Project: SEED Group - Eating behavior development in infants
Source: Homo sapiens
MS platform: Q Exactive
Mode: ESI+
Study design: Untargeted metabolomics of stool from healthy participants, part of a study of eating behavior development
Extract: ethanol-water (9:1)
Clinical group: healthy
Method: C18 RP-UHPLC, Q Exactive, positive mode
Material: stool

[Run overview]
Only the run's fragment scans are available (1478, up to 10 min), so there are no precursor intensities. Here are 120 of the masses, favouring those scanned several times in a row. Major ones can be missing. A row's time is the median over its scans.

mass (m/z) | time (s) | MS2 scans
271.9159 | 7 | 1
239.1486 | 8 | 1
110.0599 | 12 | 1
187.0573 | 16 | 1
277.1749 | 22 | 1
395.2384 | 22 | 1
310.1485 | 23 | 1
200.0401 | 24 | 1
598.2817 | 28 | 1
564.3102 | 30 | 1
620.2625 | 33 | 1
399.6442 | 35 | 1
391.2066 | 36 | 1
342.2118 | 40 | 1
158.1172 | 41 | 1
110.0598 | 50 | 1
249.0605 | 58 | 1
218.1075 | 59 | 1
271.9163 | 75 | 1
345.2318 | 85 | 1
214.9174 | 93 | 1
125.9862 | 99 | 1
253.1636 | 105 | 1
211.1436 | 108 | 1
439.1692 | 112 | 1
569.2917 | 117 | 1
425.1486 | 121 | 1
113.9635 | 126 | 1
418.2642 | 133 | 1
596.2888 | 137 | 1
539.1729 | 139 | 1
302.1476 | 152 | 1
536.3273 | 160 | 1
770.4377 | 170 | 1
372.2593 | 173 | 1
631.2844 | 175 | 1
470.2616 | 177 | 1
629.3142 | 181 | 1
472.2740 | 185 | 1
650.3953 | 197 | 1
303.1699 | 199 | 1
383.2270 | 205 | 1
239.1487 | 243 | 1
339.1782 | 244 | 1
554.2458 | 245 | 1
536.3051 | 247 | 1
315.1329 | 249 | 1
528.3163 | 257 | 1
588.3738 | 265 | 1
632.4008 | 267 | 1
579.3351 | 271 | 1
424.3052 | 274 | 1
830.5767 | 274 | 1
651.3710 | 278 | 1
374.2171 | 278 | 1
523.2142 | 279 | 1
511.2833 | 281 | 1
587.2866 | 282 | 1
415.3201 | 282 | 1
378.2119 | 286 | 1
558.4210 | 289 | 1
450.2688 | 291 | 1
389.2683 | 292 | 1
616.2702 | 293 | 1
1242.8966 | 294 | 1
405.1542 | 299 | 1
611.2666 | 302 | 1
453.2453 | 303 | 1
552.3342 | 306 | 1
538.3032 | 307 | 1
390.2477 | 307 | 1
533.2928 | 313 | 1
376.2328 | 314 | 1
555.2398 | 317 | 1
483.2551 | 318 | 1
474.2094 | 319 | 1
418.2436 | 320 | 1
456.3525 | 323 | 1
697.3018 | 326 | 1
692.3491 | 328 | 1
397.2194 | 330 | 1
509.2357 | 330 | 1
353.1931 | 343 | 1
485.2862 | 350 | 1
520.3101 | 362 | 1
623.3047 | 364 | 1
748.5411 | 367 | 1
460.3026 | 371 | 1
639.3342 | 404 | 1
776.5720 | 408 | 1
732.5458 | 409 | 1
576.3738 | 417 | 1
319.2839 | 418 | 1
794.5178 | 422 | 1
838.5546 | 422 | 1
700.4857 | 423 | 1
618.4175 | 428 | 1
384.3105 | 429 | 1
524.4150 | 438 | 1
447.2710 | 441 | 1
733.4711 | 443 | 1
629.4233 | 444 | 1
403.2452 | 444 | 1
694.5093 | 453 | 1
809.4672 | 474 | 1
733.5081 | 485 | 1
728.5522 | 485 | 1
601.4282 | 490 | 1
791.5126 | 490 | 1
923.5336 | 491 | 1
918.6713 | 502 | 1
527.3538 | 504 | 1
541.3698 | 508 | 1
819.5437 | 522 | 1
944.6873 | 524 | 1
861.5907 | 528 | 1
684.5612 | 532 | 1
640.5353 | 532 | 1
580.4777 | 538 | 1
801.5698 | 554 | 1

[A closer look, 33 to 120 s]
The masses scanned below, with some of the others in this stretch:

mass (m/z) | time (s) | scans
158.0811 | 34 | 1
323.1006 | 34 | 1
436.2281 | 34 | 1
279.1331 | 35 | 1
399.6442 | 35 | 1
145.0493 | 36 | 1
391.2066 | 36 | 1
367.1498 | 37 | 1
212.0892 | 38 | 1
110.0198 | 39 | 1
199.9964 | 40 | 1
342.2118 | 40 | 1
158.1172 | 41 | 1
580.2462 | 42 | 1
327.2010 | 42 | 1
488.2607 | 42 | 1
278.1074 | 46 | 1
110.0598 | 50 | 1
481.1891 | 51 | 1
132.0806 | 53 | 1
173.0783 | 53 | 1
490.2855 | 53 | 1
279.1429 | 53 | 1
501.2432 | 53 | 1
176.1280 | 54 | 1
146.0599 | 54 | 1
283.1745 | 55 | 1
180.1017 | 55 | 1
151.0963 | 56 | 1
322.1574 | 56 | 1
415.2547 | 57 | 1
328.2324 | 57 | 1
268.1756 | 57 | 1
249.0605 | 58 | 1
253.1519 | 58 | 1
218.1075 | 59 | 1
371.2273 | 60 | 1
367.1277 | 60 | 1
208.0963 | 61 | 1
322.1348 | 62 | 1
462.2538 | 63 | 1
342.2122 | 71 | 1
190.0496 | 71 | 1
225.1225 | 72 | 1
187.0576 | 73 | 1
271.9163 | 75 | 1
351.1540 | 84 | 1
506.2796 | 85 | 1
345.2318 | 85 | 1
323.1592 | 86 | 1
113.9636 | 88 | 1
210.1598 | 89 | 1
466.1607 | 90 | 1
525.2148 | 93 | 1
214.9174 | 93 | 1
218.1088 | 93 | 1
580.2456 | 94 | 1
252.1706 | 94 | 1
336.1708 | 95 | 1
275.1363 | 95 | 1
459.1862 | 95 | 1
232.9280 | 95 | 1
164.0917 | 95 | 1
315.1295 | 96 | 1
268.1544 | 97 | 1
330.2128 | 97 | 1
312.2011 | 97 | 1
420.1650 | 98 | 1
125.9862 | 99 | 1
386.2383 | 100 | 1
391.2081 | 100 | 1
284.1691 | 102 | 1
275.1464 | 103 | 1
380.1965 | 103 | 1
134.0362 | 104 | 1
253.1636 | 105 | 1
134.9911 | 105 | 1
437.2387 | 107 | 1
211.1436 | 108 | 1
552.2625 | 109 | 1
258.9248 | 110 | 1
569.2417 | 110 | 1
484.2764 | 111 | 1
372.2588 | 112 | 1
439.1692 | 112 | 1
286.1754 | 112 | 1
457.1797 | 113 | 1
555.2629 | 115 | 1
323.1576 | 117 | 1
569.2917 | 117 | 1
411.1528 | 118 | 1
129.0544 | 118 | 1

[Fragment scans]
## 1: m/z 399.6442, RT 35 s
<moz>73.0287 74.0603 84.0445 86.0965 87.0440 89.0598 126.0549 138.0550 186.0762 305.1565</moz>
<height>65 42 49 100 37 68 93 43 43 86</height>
Fragments with one fitting formula: 126.0549 C6H8NO2+, 89.0598 C4H9O2+, 86.0965 C5H12N+, 84.0445 C4H6NO+, 73.0287 C3H5O2+. Possible markers: 89.0598 (polyethylene glycol unit), 86.0965 (leucine or isoleucine immonium), 84.0445 (glutamate or glutamine fragment).

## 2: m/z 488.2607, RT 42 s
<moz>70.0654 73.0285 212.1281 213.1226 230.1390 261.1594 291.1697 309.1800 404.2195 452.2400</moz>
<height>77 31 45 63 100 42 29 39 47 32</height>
Peaks explained: 404.2195 C21H30N3O5+, 230.1390 C11H20NO4+, 213.1226 C10H17N2O3+, 70.0654 C4H8N+. Likely formula C22H37N3O9 ([M+H]+, ion C22H38N3O9+). Estimated probability 0.97.
Chance of each structure for C22H37N3O9 [M+H]+: CC(C)CC(NCC(=O)C(O)C(O)C(O)CO)C(=O)N1CCCC1C(=O)N1CCCC1C(=O)O (in silico) 0.12; CCC(C)C(NCC(=O)C(O)C(O)C(O)CO)C(=O)N1CCCC1C(=O)N1CCCC1C(=O)O (in silico) 0.04; something else 0.84

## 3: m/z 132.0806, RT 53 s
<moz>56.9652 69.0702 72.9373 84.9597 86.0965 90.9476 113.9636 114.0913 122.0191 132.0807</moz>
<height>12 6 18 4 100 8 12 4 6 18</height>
Best ion formula, uncertain: C9H10N+. A better scan would help confirm this. Much of the strong signal is not assigned to this ion.

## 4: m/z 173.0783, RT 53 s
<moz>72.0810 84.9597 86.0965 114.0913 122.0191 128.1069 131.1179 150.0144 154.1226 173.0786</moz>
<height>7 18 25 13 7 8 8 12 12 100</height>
No confident match or formula.

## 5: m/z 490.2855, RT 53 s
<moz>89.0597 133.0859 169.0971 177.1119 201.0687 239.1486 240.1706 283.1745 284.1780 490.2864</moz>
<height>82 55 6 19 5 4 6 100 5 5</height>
Fragments with one fitting formula: 169.0971 C8H13N2O2+, 89.0597 C4H9O2+. Possible markers: 89.0597 (polyethylene glycol unit).

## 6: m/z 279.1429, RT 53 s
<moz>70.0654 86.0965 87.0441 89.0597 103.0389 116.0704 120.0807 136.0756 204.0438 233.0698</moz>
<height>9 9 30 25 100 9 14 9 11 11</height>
Fragments with one fitting formula: 120.0807 C8H10N+, 103.0389 C4H7O3+, 89.0597 C4H9O2+, 87.0441 C4H7O2+, 70.0654 C4H8N+. Possible markers: 89.0597 (polyethylene glycol unit). Formula candidates: C12H23O7+, score 0.20.

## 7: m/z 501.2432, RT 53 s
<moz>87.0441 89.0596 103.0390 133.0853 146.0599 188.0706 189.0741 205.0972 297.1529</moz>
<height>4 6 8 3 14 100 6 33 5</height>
Fragments with one fitting formula: 103.0390 C4H7O3+, 89.0596 C4H9O2+.

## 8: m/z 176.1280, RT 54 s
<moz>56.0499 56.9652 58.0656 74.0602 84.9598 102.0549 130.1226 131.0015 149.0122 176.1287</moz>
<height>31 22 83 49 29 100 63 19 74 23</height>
Fragments: 102.0549 C4H8NO2+, 58.0656 C3H8N+. Likely formula C8H17NO3 ([M+H]+, ion C8H18NO3+). Estimated probability 0.99.
Chance of each structure for C8H17NO3 [M+H]+: 2-amino-4-butoxybutanoic acid, CCCCOCCC(N)C(=O)O 0.15; something else 0.85

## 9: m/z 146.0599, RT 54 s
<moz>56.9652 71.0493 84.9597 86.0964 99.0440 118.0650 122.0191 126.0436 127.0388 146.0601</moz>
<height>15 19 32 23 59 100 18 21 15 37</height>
Losses from the precursor: CO to 118.0650. Composition C9H8NO+; not identified further. Much of the strong signal is not assigned to this ion.

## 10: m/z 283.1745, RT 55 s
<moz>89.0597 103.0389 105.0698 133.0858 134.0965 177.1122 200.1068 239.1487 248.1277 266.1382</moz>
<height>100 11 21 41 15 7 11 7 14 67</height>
[M+H]+ of C12H26O7, probably Hexaethylene glycol, OCCOCCOCCOCCOCCOCCO. Estimated probability 0.78. Class: Organooxygen compounds.
Chance of each structure for C12H26O7 [M+H]+: Hexaethylene glycol, OCCOCCOCCOCCOCCOCCO 0.78; something else 0.22

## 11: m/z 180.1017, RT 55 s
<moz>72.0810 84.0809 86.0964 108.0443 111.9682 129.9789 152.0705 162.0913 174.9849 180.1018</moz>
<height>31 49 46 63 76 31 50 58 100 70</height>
Losses from the precursor: H2O to 162.0913, C2H4 to 152.0705. Assigned ions: 162.0913 C10H12NO+, 152.0705 C8H10NO2+, 108.0443 C6H6NO+, 84.0809 C5H10N+, 72.0810 C4H10N+. Likely formula C10H13NO2 ([M+H]+, ion C10H14NO2+). Estimated probability 0.74.
Chance of each structure for C10H13NO2 [M+H]+: phenacetin, CCOc1ccc(NC(C)=O)cc1 0.13; something else 0.87

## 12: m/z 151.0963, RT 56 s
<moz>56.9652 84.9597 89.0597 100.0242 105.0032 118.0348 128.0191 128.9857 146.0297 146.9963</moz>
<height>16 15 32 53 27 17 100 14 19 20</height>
Best ion formula, uncertain: C6H15O4+. A better scan would help confirm this. Much of the strong signal is not assigned to this ion.

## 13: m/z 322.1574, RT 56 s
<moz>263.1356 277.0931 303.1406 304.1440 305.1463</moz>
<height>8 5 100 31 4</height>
Best ion formula, uncertain: C19H20N3O2+.

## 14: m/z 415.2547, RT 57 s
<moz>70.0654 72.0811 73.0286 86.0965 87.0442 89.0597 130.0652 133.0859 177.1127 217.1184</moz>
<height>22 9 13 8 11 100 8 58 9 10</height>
Fragments with one fitting formula: 89.0597 C4H9O2+, 87.0442 C4H7O2+, 73.0286 C3H5O2+, 72.0811 C4H10N+, 70.0654 C4H8N+. Possible markers: 89.0597 (polyethylene glycol unit), 70.0654 (proline immonium). Formula candidates: C19H35N4O6+, score 0.24.

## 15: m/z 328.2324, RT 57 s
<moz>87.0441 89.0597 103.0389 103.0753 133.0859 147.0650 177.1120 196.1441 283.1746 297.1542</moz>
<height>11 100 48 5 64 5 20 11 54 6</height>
Losses from the precursor: C2H7N to 283.1746. Likely formula C14H30O7 ([M+NH4]+, ion C14H34NO7+). Estimated probability 0.88.
Chance of each structure for C14H30O7 [M+NH4]+: CCOCCOCCOCCOCCOCCOCCO 0.38; CCC(O)COCCOCCOCCOCCOCCO 0.04; something else 0.58

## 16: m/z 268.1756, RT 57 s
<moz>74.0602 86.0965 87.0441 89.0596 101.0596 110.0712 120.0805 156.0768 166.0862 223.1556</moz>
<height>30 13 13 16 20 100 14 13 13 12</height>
Best ion formula, uncertain: C11H26NO6+. The call may need more than this one scan.

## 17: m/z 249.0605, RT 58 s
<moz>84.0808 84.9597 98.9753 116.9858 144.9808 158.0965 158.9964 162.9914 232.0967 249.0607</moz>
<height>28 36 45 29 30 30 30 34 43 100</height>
No annotation.

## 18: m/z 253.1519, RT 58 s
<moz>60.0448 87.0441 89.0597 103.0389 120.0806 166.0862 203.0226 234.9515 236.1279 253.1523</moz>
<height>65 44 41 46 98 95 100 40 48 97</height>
Likely formula C11H22N2O3 ([M+Na]+, ion C11H22N2NaO3+). A better scan would help confirm this. Estimated probability 0.87.

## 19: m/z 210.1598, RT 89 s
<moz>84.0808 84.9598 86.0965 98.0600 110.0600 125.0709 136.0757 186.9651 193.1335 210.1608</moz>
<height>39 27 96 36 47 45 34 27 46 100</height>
Fragment formulas: 110.0600 C6H8NO+, 86.0965 C5H12N+. Likely formula C11H19N3O ([M+H]+, ion C11H20N3O+). Estimated probability 0.83.

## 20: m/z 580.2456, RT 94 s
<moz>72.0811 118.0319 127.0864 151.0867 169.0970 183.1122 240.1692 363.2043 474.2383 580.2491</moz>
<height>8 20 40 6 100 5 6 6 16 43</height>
Fragments with one fitting formula: 169.0970 C8H13N2O2+, 151.0867 C8H11N2O+, 127.0864 C6H11N2O+, 72.0811 C4H10N+.

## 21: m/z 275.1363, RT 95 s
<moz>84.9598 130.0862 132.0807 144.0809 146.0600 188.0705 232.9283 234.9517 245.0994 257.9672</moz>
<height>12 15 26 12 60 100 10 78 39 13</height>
Fragments with one fitting formula: 132.0807 C9H10N+, 130.0862 C6H12NO2+.

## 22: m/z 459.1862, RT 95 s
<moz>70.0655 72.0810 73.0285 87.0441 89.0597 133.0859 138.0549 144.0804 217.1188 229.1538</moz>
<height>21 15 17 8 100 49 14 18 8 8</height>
Fragments with one fitting formula: 144.0804 C10H10N+, 89.0597 C4H9O2+, 73.0285 C3H5O2+, 72.0810 C4H10N+, 70.0655 C4H8N+. Possible markers: 89.0597 (polyethylene glycol unit), 70.0655 (proline immonium). Formula candidates: C22H27N4O7+, score 0.21.

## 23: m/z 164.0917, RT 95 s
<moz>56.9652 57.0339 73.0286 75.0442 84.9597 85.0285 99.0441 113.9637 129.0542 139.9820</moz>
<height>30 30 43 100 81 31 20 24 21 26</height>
Losses from the precursor: H2O + NH3 to 129.0542, C3H9NO2 to 73.0286. Best ion formula, uncertain: C6H14NO4+. Estimated probability 0.77.

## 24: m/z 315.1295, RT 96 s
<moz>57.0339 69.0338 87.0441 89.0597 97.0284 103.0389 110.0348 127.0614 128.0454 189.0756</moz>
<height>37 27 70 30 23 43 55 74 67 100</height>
Fragment formulas: 189.0756 C8H13O5+, 128.0454 C4H6N3O2+, 127.0614 C4H7N4O+, 110.0348 C4H4N3O+, 103.0389 C4H7O3+, 87.0441 C4H7O2+. Likely formula C12H18N4O6 ([M+H]+, ion C12H19N4O6+). Estimated probability 0.98.
Chance of each structure for C12H18N4O6 [M+H]+: CCC(=O)OCC1OC(n2cnc(C(N)=O)c2N)C(O)C1O (in silico) 0.13; CCC(=O)OC1C(O)C(CO)OC1n1cnc(C(N)=O)c1N (in silico) 0.07; CCC(=O)OC1C(CO)OC(n2cnc(C(N)=O)c2N)C1O (in silico) 0.04; something else 0.76

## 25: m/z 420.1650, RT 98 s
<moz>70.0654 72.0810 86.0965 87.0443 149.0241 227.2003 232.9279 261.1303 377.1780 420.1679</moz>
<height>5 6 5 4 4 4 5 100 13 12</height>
Fragments with one fitting formula: 86.0965 C5H12N+, 72.0810 C4H10N+, 70.0654 C4H8N+.

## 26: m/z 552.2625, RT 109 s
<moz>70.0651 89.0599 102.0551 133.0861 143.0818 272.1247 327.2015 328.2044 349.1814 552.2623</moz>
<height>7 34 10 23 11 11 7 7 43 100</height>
Best ion formula, uncertain: C23H39N5NaO9+. Another ion of the same compound would help confirm this. Estimated probability 0.87.

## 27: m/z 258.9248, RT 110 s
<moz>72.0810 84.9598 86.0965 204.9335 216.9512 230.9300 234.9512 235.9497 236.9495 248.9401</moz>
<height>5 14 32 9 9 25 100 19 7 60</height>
Reads as inorganic or metal-containing ion. Estimated probability 0.80.

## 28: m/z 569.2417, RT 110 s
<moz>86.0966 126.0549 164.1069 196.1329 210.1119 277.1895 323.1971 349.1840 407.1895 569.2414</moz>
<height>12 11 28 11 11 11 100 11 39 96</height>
Losses from the precursor: C6H10O5 to 407.1895. Best ion formula, uncertain: C23H38N4NaO11+. Another ion of the same compound would help confirm this. Estimated probability 0.67.

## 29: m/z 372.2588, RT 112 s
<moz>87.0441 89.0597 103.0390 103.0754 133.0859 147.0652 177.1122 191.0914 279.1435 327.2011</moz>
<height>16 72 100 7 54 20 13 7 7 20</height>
Losses from the precursor: C2H7N to 327.2011. Likely formula C16H34O8 ([M+NH4]+, ion C16H38NO8+). Estimated probability 0.83.
Chance of each structure for C16H34O8 [M+NH4]+: CCOCCOCCOCCOCCOCCOCCOCCO 0.13; something else 0.87

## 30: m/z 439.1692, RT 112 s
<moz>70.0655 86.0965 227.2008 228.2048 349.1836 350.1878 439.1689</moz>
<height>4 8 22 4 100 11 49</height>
Best ion formula, uncertain: C16H33NaO10P+. Another ion of the same compound would help confirm this.

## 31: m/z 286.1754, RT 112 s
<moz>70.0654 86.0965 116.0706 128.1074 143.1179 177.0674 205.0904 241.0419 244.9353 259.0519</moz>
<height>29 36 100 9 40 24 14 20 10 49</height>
Fragments: 143.1179 C7H15N2O+, 116.0706 C5H10NO2+, 86.0965 C5H12N+. Likely formula C13H23N3O4 ([M+H]+, ion C13H24N3O4+). Estimated probability 0.86.
Chance of each structure for C13H23N3O4 [M+H]+: CC(C)CC(N)C(=O)NCC(=O)N1CCCC1C(=O)O 0.15; Ile-Gly-Pro, CCC(C)C(N)C(=O)NCC(=O)N1CCCC1C(=O)O 0.11; Gly-Leu-Pro, CC(C)CC(NC(=O)CN)C(=O)N1CCCC1C(=O)O 0.11; Gly-Ile-Pro, CCC(C)C(NC(=O)CN)C(=O)N1CCCC1C(=O)O 0.10; Ala-Val-Pro, CC(N)C(=O)NC(C(=O)N1CCCC1C(=O)O)C(C)C 0.05; something else 0.48

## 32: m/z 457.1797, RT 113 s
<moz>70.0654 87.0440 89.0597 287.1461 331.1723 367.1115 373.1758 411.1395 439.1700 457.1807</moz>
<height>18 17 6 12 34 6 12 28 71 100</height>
C19H26N6NaO6+ fits the precursor's mass; [M+Na]+ of C19H26N6O6. Structure not assigned.

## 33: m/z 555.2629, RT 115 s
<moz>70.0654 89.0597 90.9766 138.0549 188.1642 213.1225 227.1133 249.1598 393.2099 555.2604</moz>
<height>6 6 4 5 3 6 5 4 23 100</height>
Losses from the precursor: C6H10O5 to 393.2099. Fragments with one fitting formula: 138.0549 C7H8NO2+, 89.0597 C4H9O2+, 70.0654 C4H8N+. Possible markers: 89.0597 (polyethylene glycol unit), 70.0654 (proline immonium).

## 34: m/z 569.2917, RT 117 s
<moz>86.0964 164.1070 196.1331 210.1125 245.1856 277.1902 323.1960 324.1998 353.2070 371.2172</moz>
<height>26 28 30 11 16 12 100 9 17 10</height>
Losses from the precursor: C12H20O10 to 245.1856. Fragments with one fitting formula: 164.1070 C10H14NO+, 86.0964 C5H12N+. Possible markers: 86.0964 (leucine or isoleucine immonium).

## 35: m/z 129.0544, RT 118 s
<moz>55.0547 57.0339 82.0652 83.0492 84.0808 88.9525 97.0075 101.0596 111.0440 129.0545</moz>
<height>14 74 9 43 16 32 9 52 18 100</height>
Losses from the precursor: H2O to 111.0440, CO to 101.0596, CH2O2 to 83.0492, C2H2O3 to 55.0547. Fragments with one fitting formula: 111.0440 C6H7O2+, 101.0596 C5H9O2+, 83.0492 C5H7O+, 57.0339 C3H5O+, 55.0547 C4H7+.

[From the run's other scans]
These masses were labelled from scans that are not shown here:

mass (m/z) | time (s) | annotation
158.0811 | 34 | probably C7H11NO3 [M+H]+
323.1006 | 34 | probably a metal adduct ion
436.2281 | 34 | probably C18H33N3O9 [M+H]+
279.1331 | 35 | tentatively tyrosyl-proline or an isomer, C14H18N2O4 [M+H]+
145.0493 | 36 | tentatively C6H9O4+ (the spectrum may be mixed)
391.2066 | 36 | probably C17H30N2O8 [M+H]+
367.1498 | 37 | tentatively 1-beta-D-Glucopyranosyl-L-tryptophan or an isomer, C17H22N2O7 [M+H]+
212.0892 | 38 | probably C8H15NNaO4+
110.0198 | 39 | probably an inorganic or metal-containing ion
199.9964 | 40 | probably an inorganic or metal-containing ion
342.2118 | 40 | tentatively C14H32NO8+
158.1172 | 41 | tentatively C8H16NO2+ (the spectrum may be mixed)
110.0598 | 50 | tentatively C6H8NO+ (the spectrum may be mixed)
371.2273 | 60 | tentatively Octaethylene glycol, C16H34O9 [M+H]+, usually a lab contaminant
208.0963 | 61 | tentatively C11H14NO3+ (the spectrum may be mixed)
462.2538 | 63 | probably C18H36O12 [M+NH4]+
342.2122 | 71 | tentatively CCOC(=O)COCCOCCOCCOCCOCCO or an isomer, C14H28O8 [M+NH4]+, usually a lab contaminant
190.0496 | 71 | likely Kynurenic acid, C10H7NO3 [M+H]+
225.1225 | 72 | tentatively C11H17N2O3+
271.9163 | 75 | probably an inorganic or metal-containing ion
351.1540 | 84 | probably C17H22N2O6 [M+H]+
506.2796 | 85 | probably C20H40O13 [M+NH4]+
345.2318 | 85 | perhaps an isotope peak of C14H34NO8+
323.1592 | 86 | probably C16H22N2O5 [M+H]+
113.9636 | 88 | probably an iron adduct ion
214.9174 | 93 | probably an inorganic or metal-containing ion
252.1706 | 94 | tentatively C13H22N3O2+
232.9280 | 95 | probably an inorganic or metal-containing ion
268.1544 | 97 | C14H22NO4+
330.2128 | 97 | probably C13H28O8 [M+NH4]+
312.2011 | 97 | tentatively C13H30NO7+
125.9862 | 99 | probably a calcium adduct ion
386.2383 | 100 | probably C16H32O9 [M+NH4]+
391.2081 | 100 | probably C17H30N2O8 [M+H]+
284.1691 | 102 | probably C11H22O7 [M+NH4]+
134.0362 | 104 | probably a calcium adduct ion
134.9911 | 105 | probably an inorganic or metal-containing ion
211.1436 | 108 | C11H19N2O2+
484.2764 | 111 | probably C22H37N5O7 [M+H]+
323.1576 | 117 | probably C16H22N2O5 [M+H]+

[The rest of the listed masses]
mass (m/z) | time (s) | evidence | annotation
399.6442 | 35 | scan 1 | unknown
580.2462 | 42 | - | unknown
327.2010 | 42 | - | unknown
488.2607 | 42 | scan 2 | probably C22H37N3O9 [M+H]+
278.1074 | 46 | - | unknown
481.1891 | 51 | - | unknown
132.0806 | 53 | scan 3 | tentatively C9H10N+ (the spectrum may be mixed)
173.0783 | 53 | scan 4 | unknown
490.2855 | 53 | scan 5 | unknown
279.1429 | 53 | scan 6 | unknown
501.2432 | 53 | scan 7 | unknown
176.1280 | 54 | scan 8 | probably C8H17NO3 [M+H]+
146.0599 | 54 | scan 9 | probably C9H8NO+ (the spectrum may be mixed)
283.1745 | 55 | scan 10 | likely Hexaethylene glycol, C12H26O7 [M+H]+, usually a lab contaminant
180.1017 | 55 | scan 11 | probably C10H13NO2 [M+H]+
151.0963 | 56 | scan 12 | tentatively C6H15O4+ (the spectrum may be mixed)
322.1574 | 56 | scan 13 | tentatively C19H20N3O2+
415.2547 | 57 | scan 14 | unknown
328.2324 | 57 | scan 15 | probably C14H30O7 [M+NH4]+
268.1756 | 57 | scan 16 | tentatively C11H26NO6+
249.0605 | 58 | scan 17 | unknown
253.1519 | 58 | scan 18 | probably C11H22N2O3 [M+Na]+
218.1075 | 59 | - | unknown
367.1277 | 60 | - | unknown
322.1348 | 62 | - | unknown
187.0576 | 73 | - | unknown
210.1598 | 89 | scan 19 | probably C11H19N3O [M+H]+
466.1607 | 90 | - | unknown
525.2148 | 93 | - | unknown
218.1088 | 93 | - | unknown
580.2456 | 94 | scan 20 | unknown
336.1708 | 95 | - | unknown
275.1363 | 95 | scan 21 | unknown
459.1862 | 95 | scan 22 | unknown
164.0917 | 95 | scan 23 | tentatively C6H14NO4+
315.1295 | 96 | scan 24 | probably C12H18N4O6 [M+H]+
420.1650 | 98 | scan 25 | unknown
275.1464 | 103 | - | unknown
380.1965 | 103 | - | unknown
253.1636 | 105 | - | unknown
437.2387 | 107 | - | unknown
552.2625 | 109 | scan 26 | tentatively C23H39N5NaO9+
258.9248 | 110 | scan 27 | probably an inorganic or metal-containing ion
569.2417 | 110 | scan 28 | tentatively C23H38N4NaO11+
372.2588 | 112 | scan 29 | probably C16H34O8 [M+NH4]+
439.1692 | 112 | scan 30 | tentatively C16H33NaO10P+
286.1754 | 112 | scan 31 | probably C13H23N3O4 [M+H]+
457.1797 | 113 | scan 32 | probably C19H26N6O6 [M+Na]+
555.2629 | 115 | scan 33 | unknown
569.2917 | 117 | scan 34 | unknown
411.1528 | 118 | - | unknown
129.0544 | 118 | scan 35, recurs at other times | unknown (perhaps background, or a peak's tail)